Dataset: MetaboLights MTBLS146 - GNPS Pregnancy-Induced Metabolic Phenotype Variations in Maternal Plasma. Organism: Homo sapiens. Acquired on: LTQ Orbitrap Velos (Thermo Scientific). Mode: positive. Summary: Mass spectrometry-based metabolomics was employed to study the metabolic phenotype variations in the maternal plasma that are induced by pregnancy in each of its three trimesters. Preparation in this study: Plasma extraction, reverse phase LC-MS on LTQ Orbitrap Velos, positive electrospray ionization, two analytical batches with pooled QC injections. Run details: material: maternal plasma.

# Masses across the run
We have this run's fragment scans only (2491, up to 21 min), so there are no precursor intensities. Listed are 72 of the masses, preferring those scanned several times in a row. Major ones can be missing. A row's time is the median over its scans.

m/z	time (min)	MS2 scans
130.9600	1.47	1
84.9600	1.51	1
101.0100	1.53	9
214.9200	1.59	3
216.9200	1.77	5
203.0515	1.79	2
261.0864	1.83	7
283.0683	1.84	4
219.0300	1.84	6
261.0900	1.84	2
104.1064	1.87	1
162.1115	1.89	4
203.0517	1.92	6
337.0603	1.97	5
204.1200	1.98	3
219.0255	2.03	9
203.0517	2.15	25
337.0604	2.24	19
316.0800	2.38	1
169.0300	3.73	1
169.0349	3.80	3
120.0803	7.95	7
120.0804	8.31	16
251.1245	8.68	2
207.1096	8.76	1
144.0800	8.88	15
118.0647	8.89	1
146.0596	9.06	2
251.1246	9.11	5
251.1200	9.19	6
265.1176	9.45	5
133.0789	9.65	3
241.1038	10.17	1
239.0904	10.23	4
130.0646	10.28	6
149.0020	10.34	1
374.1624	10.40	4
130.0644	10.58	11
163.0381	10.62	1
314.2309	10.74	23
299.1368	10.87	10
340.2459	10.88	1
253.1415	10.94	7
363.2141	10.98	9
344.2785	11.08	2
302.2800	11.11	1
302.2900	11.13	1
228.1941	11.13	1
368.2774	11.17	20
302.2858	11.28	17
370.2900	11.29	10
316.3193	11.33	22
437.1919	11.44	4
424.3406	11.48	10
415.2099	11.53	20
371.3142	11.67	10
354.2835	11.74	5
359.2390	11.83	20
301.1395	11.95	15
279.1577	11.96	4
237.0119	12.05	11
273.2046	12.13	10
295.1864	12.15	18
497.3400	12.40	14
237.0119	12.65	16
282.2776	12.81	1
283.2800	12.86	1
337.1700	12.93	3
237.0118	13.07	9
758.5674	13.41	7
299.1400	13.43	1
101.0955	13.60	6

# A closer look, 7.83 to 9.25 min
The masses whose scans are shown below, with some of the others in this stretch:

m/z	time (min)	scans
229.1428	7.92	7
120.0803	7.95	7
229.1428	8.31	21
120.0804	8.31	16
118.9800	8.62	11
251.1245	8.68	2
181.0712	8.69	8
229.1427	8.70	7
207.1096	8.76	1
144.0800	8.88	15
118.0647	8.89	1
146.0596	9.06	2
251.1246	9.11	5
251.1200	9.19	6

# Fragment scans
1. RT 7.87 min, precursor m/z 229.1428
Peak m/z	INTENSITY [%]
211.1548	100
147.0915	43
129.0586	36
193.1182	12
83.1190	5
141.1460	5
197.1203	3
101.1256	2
Ion formula probably C12H21O4+. This scan alone may not settle the call. Much of the strong signal is not assigned to this ion.

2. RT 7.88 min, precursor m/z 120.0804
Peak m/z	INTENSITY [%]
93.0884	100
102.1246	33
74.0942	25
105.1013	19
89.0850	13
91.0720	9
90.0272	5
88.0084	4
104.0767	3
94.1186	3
Ion formula probably C8H10N+. This scan alone may not settle the call. Much of the strong signal is not assigned to this ion.

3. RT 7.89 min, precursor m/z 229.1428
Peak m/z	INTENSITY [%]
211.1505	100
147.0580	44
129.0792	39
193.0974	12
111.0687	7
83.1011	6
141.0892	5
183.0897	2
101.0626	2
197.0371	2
Ion formula probably C12H21O4+. This scan alone may not settle the call. Much of the strong signal is not assigned to this ion.

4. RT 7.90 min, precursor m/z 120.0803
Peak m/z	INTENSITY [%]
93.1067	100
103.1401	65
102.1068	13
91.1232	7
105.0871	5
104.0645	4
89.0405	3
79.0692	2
Ion formula probably C8H10N+. This scan alone may not settle the call. Much of the strong signal is not assigned to this ion.

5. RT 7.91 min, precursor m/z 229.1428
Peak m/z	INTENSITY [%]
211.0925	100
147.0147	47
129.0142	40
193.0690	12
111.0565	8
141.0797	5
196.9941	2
Ion formula probably C12H21O4+. This scan alone may not settle the call. Much of the strong signal is not assigned to this ion.

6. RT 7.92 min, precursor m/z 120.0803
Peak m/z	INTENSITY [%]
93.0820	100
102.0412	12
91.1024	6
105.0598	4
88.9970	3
Ion formula probably C8H10N+. This scan alone may not settle the call. Much of the strong signal is not assigned to this ion.

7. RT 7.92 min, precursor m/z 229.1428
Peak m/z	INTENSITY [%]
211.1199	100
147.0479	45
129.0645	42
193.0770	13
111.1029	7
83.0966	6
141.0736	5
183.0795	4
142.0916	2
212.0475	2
Ion formula probably C12H21O4+. This scan alone may not settle the call. Much of the strong signal is not assigned to this ion.

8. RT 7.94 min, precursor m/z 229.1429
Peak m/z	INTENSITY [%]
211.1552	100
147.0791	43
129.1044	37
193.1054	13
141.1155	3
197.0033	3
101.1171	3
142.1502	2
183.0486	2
Ion formula probably C12H21O4+. This scan alone may not settle the call. Much of the strong signal is not assigned to this ion.

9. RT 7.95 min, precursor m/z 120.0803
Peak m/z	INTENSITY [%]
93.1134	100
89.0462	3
Composition C8H10N+; not identified further. This scan alone may not settle the call. Much of the strong signal is not assigned to this ion.

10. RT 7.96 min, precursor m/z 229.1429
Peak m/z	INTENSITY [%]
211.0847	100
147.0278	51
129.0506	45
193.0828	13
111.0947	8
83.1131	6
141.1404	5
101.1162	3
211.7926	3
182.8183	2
Ion formula probably C12H21O4+. This scan alone may not settle the call. Much of the strong signal is not assigned to this ion.

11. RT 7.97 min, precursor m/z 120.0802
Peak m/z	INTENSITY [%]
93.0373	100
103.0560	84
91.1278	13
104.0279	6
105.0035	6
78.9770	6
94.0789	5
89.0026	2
Composition C8H10N+; not identified further. This scan alone may not settle the call. Much of the strong signal is not assigned to this ion.

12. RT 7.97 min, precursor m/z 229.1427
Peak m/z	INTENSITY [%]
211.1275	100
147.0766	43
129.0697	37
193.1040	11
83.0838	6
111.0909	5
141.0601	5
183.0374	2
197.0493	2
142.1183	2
C12H21O4+; most likely C12H20O4 as [M+H]+. No structure assigned. Much of the strong signal is not assigned to this ion.

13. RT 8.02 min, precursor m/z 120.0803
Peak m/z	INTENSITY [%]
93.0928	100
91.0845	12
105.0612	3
Ion formula probably C8H10N+. This scan alone may not settle the call. Much of the strong signal is not assigned to this ion.

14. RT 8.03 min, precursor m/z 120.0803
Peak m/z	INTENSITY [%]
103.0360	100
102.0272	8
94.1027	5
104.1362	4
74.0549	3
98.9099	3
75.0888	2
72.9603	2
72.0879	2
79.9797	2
Ion formula probably C8H10N+. This scan alone may not settle the call. Much of the strong signal is not assigned to this ion.

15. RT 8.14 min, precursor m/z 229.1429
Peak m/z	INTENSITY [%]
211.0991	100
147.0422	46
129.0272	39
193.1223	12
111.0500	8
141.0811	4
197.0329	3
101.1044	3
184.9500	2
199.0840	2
Ion formula probably C12H21O4+. This scan alone may not settle the call. Much of the strong signal is not assigned to this ion.

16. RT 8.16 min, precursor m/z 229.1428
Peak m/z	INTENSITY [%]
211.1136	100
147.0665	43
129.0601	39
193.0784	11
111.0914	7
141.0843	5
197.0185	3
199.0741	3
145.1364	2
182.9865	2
Ion formula probably C12H21O4+. This scan alone may not settle the call. Much of the strong signal is not assigned to this ion.

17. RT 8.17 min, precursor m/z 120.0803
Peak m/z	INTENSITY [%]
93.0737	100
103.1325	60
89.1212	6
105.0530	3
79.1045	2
Ion formula probably C8H10N+. This scan alone may not settle the call. Much of the strong signal is not assigned to this ion.

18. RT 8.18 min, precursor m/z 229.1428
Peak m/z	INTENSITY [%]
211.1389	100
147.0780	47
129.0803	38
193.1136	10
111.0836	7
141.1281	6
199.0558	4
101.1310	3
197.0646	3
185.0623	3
Ion formula probably C12H21O4+. Much of the strong signal is not assigned to this ion.

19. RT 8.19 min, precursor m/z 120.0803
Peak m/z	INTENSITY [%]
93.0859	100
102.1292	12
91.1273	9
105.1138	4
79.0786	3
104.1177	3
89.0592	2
Ion formula probably C8H10N+. This scan alone may not settle the call. Much of the strong signal is not assigned to this ion.

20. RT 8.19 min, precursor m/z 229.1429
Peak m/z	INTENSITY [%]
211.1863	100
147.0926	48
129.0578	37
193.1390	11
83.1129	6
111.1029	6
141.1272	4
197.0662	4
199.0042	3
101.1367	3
Ion formula probably C12H21O4+. This scan alone may not settle the call. Much of the strong signal is not assigned to this ion.

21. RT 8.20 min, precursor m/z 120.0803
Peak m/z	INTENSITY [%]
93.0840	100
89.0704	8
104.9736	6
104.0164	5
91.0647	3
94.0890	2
Ion formula probably C8H10N+. This scan alone may not settle the call. Much of the strong signal is not assigned to this ion.

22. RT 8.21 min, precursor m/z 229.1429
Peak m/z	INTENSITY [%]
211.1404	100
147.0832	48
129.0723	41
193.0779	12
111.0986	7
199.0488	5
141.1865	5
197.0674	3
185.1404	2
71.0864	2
Ion formula probably C12H21O4+. This scan alone may not settle the call. Much of the strong signal is not assigned to this ion.

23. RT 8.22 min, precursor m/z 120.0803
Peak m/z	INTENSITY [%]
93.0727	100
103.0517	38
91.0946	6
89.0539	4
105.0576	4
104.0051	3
Ion formula probably C8H10N+. Much of the strong signal is not assigned to this ion.

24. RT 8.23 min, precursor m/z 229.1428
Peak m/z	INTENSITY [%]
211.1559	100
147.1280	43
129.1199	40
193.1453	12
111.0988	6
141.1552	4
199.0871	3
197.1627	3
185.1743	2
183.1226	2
Ion formula probably C12H21O4+. This scan alone may not settle the call. Much of the strong signal is not assigned to this ion.

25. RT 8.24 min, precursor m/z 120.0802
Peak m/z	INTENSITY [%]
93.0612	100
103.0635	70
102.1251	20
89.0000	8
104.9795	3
Ion formula probably C8H10N+. This scan alone may not settle the call. Much of the strong signal is not assigned to this ion.

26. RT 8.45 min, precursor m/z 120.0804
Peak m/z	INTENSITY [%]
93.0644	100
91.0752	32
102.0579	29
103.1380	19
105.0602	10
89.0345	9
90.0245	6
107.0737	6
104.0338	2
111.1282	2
Ion formula probably C8H10N+. This scan alone may not settle the call. Much of the strong signal is not assigned to this ion.

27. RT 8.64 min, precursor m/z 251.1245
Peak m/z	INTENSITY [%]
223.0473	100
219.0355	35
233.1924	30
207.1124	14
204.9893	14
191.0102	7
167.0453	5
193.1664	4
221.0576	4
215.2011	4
Ion formula probably C12H20NaO4+. Another ion of the same compound would help confirm this. Much of the strong signal is not assigned to this ion.

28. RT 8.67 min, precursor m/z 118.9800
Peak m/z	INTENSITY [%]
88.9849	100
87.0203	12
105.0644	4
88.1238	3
Reads as inorganic or metal-containing ion. This scan alone may not settle the call. (p = 0.78)

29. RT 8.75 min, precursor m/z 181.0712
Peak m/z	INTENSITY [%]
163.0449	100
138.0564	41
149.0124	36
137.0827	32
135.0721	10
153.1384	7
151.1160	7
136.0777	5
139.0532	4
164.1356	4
Ion formula probably C7H9N4O2+. This scan alone may not settle the call. Much of the strong signal is not assigned to this ion.

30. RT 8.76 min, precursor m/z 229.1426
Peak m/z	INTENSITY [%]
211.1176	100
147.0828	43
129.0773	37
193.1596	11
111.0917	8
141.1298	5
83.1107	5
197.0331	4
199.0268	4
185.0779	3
Ion formula probably C12H21O4+. This scan alone may not settle the call. Much of the strong signal is not assigned to this ion.

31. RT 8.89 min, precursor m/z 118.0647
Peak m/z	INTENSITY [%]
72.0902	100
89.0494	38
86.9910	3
Ion formula probably C8H8N+. This scan alone may not settle the call. Much of the strong signal is not assigned to this ion.

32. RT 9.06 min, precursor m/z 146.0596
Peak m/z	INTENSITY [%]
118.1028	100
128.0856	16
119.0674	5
Ion formula probably C9H8NO+. This scan alone may not settle the call. Much of the strong signal is not assigned to this ion.

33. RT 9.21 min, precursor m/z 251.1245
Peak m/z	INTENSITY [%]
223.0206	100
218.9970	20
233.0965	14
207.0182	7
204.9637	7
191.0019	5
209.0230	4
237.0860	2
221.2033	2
Ion formula probably C12H20NaO4+. Another ion of the same compound would help confirm this. Much of the strong signal is not assigned to this ion.

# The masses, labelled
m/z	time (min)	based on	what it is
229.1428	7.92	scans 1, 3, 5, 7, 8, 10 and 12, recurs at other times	probably C12H20O4 [M+H]+ (the spectrum may be mixed) (perhaps background, or a peak's tail)
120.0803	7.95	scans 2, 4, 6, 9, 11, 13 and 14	tentatively C8H10N+ (the spectrum may be mixed)
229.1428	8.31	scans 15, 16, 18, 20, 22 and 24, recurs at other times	tentatively C12H21O4+ (the spectrum may be mixed) (perhaps background, or a peak's tail)
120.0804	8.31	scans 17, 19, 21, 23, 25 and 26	tentatively C8H10N+ (the spectrum may be mixed)
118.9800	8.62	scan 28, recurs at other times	probably an inorganic or metal-containing ion (perhaps background, or a peak's tail)
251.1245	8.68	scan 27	tentatively C12H20NaO4+ (the spectrum may be mixed)
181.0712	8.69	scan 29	tentatively C7H9N4O2+ (the spectrum may be mixed)
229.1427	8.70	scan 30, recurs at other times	tentatively C12H21O4+ (the spectrum may be mixed) (perhaps background, or a peak's tail)
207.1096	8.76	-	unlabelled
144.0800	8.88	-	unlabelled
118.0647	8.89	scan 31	tentatively C8H8N+ (the spectrum may be mixed)
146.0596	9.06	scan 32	tentatively C9H8NO+ (the spectrum may be mixed)
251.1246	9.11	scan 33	tentatively C12H20NaO4+ (the spectrum may be mixed)
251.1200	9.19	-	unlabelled